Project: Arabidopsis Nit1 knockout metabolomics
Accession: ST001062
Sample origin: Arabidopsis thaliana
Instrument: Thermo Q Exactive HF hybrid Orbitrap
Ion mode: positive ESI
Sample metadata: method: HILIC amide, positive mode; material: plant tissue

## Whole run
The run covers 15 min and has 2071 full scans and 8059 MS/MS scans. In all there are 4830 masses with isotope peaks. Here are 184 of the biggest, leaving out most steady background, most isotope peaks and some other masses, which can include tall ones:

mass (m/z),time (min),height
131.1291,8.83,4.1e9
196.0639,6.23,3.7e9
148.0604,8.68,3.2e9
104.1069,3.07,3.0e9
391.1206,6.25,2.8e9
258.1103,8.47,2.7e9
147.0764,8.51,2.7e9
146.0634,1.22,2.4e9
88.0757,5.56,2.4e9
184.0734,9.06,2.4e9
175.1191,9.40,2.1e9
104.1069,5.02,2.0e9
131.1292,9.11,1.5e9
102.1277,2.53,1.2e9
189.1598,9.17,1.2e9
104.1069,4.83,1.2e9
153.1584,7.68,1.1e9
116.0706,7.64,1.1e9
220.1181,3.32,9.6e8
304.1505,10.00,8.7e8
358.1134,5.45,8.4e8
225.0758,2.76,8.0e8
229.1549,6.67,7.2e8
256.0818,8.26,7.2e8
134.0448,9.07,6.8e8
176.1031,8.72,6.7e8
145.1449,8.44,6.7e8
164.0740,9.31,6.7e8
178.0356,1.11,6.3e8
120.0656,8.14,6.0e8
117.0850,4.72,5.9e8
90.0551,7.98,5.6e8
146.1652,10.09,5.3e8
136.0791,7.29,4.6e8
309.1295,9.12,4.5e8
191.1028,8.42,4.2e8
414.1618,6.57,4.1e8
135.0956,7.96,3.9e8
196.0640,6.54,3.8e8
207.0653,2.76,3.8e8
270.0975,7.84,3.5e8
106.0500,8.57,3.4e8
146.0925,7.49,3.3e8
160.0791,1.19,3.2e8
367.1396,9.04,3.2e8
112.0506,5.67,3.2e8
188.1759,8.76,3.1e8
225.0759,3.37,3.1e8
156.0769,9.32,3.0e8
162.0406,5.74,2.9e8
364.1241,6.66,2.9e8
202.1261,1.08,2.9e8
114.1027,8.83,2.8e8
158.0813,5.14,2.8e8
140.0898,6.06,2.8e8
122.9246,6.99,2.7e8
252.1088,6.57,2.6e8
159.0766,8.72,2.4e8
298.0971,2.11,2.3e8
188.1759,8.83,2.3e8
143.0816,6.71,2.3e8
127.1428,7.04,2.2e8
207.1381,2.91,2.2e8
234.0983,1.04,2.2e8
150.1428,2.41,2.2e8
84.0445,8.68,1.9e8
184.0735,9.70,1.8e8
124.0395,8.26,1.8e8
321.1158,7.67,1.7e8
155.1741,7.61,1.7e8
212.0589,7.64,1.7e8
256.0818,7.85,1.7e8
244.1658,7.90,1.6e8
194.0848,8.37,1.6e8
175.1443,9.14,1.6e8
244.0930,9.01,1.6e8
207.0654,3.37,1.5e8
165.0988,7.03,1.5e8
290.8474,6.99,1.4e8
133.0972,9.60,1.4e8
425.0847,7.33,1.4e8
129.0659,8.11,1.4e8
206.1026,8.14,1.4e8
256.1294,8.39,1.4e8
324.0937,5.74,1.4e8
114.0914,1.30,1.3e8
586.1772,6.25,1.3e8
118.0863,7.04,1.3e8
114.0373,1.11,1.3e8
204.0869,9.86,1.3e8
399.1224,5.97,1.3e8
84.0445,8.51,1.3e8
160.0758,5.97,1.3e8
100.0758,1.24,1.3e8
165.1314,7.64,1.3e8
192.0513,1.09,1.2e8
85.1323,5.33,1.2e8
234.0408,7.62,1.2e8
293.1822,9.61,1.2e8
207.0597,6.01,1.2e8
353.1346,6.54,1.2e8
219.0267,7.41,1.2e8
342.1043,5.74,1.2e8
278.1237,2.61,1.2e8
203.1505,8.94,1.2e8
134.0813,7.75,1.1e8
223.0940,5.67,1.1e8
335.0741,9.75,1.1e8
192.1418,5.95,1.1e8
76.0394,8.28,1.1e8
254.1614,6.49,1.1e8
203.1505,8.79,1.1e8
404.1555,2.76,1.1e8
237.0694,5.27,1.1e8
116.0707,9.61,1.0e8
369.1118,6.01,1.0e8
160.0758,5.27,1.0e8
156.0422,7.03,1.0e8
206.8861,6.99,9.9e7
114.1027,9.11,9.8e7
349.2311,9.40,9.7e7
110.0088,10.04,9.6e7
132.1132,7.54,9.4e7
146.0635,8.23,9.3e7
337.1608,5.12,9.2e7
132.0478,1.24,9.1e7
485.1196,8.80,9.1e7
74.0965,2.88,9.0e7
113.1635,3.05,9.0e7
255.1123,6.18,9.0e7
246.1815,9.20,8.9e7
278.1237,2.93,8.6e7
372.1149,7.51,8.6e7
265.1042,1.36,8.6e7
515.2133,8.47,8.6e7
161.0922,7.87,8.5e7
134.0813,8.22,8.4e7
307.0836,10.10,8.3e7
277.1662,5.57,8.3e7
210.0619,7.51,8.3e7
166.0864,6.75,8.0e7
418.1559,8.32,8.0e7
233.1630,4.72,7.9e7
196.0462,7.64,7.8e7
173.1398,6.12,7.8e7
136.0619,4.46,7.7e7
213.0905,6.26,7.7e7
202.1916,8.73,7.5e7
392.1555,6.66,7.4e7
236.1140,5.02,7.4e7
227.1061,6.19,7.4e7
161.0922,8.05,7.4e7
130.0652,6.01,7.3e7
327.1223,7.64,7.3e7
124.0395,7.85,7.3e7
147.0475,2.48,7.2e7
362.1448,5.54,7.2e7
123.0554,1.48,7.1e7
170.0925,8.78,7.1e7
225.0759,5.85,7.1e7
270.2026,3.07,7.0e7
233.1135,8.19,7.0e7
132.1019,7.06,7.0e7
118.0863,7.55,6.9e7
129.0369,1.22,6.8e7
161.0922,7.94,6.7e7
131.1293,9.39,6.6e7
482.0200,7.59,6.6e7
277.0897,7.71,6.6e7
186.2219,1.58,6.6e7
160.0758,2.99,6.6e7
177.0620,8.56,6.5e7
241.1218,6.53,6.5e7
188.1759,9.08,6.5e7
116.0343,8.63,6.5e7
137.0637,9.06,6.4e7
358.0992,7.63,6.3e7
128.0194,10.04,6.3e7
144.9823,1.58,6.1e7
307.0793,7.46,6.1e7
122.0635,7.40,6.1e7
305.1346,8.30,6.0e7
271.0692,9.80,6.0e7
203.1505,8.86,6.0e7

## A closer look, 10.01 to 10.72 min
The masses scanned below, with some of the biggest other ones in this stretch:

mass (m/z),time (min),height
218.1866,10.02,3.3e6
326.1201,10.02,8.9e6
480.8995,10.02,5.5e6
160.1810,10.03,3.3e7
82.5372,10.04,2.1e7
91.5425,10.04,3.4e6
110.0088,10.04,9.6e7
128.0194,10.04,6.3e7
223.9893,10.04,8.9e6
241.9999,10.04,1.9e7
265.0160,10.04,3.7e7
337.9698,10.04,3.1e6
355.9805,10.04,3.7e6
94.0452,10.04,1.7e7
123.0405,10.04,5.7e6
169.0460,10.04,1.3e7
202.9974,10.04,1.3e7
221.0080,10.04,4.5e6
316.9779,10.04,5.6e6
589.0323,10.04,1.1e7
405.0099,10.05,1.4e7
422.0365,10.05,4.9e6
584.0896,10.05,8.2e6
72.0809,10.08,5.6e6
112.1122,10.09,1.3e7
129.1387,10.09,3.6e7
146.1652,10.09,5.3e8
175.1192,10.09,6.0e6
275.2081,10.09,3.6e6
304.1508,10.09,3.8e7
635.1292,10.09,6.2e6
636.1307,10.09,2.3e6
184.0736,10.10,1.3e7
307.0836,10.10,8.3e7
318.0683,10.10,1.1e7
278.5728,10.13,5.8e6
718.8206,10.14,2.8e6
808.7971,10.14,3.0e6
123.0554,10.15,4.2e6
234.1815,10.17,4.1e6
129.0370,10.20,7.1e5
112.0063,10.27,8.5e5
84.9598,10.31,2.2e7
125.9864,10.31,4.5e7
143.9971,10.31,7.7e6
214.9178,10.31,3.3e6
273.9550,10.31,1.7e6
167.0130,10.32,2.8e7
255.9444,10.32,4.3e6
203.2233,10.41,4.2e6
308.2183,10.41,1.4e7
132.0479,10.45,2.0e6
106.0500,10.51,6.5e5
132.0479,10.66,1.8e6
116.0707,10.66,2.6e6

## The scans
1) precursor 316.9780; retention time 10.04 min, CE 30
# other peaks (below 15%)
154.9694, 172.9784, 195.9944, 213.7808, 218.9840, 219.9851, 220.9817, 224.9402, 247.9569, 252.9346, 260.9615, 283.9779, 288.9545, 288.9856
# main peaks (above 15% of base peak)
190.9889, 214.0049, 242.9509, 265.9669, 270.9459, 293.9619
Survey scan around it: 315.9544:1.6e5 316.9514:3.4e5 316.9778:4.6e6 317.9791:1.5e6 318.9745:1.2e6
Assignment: Reads as inorganic or metal-containing ion. (p = 0.80)

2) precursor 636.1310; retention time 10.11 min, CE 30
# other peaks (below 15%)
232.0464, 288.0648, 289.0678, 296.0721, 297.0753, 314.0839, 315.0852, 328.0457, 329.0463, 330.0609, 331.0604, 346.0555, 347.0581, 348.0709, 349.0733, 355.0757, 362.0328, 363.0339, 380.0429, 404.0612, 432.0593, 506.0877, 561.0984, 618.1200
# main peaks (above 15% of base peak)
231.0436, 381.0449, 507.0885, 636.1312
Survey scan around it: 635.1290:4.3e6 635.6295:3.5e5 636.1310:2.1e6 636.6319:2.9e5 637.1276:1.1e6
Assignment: Losses from the precursor: H2O to 618.1200, C2H5NO2 to 561.0984, C5H7NO3 to 507.0885.

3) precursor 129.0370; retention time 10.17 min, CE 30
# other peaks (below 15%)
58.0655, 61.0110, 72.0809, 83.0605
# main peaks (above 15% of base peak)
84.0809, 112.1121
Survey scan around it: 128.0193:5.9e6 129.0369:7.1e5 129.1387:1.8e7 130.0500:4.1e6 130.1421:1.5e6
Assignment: No confident match or formula. The spectrum may be mixed.

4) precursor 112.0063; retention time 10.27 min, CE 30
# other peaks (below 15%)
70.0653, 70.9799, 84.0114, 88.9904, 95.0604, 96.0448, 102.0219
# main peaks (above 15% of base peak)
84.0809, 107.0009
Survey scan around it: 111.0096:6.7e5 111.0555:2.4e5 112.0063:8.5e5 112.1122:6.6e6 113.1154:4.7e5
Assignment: Unknown. The spectrum may be mixed.

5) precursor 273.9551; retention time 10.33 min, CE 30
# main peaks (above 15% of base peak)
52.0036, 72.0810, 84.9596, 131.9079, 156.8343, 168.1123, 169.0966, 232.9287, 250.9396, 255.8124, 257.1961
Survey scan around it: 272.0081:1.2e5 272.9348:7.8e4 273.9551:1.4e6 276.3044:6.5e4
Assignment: Reads as inorganic or metal-containing ion. A better scan would help confirm this. (p = 0.78)

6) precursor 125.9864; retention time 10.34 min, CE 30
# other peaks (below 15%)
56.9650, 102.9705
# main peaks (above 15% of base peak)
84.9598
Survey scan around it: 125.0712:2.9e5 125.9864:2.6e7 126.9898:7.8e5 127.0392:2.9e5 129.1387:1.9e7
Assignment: Probably not a sample metabolite as such: calcium adduct ion, CaC3H4NO2+. (p = 0.65)

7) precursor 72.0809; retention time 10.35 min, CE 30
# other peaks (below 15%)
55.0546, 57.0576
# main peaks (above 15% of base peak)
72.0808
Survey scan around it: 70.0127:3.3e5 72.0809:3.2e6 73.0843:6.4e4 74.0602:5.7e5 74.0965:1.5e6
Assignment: Ion formula C4H10N+; adduct and structure open. Possibly formed in the source. (p = 1.00).
Peak formulas, by exact mass:
- 55.0546 C4H7+
- 72.0808 C4H10N+ precursor

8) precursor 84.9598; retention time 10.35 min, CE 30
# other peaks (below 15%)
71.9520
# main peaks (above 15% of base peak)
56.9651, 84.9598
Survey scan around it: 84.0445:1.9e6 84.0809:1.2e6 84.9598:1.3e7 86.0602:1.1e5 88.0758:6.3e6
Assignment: Reads as inorganic or metal-containing ion. (p = 0.80)

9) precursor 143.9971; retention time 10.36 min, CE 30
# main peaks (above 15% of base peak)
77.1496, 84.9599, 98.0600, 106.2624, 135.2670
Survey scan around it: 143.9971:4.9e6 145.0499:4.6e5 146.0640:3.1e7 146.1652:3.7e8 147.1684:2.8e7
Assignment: Reads as inorganic or metal-containing ion. A better scan would help confirm this. (p = 0.78)

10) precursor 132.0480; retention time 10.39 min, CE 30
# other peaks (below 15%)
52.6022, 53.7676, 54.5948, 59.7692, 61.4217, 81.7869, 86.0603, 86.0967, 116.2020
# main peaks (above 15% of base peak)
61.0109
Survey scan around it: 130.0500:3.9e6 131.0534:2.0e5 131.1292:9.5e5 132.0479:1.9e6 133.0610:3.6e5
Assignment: Ion formula C5H10NOS+; adduct and structure open. (p = 1.00).
Peak formulas, by exact mass:
- 61.0109 C2H5S+
- 86.0603 C4H8NO+

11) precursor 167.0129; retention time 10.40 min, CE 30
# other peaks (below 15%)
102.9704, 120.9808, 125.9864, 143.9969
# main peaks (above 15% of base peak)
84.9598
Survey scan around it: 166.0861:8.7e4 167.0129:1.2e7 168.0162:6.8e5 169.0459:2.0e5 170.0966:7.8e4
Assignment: Reads as inorganic or metal-containing ion. (p = 0.80)

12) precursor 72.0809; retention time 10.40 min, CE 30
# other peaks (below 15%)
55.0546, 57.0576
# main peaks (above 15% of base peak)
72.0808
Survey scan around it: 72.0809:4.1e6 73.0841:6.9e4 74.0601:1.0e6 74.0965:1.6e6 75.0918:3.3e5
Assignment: Ion formula C4H10N+; adduct and structure open. Possibly formed in the source. (p = 1.00).
Peak formulas, by exact mass:
- 55.0546 C4H7+
- 72.0808 C4H10N+ precursor

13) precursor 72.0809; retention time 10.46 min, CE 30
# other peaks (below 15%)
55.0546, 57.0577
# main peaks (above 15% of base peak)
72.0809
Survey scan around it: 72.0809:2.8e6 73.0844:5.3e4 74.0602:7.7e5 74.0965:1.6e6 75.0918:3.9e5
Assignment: Ion formula C4H10N+; adduct and structure open. Possibly formed in the source. (p = 1.00).
Peak formulas, by exact mass:
- 55.0546 C4H7+
- 72.0809 C4H10N+ precursor

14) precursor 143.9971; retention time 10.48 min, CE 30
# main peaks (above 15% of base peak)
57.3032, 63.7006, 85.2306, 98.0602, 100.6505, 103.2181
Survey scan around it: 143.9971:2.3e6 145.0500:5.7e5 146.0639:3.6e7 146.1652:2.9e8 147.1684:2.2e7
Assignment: Reads as inorganic or metal-containing ion. A better scan would help confirm this. (p = 0.78)

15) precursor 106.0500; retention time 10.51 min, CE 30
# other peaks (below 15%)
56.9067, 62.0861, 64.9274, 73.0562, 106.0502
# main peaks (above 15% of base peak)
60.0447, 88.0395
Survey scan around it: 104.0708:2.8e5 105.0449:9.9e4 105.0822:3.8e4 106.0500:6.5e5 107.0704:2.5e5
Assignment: [M+H]+ of C3H7NO3; best candidate, uncertain: SERINE, NC(CO)C(=O)O. (p = 0.62).
Structure candidates for C3H7NO3 [M+H]+, most likely first:
- SERINE, NC(CO)C(=O)O, p=62%
- other, p=38%
Peak formulas, by exact mass:
- 60.0447 C2H6NO+
- 88.0395 C3H6NO2+
- 106.0502 C3H8NO3+ precursor

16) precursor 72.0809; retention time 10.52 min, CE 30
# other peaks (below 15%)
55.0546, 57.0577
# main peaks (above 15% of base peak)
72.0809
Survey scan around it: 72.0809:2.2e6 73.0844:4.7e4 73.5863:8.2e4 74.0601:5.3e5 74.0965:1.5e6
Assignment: Ion formula C4H10N+; adduct and structure open. Possibly formed in the source. (p = 1.00).
Peak formulas, by exact mass:
- 55.0546 C4H7+
- 72.0809 C4H10N+ precursor

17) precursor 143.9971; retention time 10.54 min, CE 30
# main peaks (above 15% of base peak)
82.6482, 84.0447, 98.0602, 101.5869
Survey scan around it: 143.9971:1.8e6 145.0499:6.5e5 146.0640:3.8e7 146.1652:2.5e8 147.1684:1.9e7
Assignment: Reads as inorganic or metal-containing ion. A better scan would help confirm this. (p = 0.78)

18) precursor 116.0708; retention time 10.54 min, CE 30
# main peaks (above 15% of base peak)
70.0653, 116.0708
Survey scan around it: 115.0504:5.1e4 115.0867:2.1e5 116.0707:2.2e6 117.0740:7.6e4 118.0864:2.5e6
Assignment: [M+H]+ of C5H9NO2, probably Proline, O=C(O)C1CCCN1. (p = 0.86). Class: Carboxylic acids and derivatives. A better scan would help confirm this.
Structure candidates for C5H9NO2 [M+H]+, most likely first:
- Proline, O=C(O)C1CCCN1, p=86%
- other, p=14%
Peak formulas, by exact mass:
- 70.0653 C4H8N+ pyrrolinium (proline/pyrrolidine immonium)
- 116.0708 C5H10NO2+ precursor

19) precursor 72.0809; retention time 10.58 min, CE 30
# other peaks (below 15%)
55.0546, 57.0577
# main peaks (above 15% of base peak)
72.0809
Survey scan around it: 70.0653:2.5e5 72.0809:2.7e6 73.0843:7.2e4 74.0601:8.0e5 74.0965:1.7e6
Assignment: Ion formula C4H10N+; adduct and structure open. Possibly formed in the source. (p = 1.00).
Peak formulas, by exact mass:
- 55.0546 C4H7+
- 72.0809 C4H10N+ precursor

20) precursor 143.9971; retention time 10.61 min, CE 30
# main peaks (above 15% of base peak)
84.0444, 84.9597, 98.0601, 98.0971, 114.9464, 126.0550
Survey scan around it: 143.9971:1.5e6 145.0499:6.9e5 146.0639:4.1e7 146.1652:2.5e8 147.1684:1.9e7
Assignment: Reads as inorganic or metal-containing ion. A better scan would help confirm this. (p = 0.78)

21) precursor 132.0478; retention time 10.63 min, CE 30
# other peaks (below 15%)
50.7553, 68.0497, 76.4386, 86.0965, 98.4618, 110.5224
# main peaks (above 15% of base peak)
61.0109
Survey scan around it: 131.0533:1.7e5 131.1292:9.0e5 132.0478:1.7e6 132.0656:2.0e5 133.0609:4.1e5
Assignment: Ion formula C5H10NOS+; adduct and structure open. (p = 1.00).
Peak formulas, by exact mass:
- 61.0109 C2H5S+
- 68.0497 C4H6N+

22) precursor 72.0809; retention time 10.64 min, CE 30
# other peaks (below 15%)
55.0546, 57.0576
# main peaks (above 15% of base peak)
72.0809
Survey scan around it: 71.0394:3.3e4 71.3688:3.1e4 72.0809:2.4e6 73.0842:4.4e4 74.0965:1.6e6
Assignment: Ion formula C4H10N+; adduct and structure open. Possibly formed in the source. (p = 1.00).
Peak formulas, by exact mass:
- 55.0546 C4H7+
- 72.0809 C4H10N+ precursor

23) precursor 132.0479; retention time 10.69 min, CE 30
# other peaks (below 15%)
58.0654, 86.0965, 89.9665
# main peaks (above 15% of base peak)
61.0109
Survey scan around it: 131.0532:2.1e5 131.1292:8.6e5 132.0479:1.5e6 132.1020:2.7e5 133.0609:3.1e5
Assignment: Ion formula C5H10NOS+; adduct and structure open. (p = 1.00).
Peak formulas, by exact mass:
- 58.0654 C3H8N+
- 61.0109 C2H5S+

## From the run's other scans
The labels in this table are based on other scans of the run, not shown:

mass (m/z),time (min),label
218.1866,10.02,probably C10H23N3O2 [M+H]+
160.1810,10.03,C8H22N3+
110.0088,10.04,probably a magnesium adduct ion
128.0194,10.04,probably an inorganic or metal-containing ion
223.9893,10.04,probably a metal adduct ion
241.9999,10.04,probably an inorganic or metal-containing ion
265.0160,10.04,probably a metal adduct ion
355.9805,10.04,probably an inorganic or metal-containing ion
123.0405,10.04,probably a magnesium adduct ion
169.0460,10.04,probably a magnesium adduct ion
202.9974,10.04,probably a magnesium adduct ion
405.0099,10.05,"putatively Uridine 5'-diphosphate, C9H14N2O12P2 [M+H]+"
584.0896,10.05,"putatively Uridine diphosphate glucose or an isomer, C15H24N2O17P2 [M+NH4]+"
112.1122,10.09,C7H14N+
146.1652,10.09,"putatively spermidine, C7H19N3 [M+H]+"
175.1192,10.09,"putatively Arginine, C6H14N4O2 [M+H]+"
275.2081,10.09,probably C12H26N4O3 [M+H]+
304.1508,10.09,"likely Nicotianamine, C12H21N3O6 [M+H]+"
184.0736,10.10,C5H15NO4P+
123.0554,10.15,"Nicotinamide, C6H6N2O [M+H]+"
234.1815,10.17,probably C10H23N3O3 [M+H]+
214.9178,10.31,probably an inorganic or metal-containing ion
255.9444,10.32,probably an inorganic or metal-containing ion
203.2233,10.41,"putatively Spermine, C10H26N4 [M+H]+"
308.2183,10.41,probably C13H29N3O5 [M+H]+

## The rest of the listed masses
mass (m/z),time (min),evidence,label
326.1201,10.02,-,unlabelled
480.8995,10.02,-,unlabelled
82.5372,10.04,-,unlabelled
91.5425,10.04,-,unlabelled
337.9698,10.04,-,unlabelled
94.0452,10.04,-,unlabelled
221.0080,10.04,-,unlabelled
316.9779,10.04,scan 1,probably an inorganic or metal-containing ion
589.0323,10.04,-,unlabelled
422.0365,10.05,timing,probably [M+NH4]+ of the molecule that gives 405.0099 (putatively Uridine 5'-diphosphate)
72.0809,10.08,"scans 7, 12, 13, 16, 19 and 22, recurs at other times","C4H10N+ (perhaps background, or a peak's tail)"
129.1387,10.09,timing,probably [M+H-NH3]+ of the molecule that gives 146.1652 (putatively spermidine)
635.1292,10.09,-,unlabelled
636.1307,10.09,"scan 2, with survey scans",probably an isotope peak of 635.1292
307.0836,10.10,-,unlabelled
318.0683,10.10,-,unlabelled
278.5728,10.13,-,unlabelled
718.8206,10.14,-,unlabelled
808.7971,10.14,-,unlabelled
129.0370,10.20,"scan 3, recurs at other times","unlabelled (perhaps background, or a peak's tail)"
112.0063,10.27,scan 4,unlabelled
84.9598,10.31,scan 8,probably an inorganic or metal-containing ion
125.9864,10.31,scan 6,probably a calcium adduct ion
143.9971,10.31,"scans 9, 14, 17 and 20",probably an inorganic or metal-containing ion
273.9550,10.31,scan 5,probably an inorganic or metal-containing ion
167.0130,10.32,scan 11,probably an inorganic or metal-containing ion
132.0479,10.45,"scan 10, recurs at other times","C5H10NOS+ (perhaps background, or a peak's tail)"
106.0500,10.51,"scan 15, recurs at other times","tentatively SERINE, C3H7NO3 [M+H]+ (perhaps background, or a peak's tail)"
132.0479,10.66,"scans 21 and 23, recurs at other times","C5H10NOS+ (perhaps background, or a peak's tail)"
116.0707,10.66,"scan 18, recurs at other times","likely Proline, C5H9NO2 [M+H]+ (perhaps background, or a peak's tail)"

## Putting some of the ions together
- At 10.05 min, 2 masses probably come from one molecule, putatively Uridine 5'-diphosphate (C9H14N2O12P2): 405.0099 [M+H]+ and 422.0365 [M+NH4]+.
- At 10.09 min, 2 masses probably come from one molecule, putatively spermidine (C7H19N3): 146.1652 [M+H]+ and 129.1387 [M+H-NH3]+.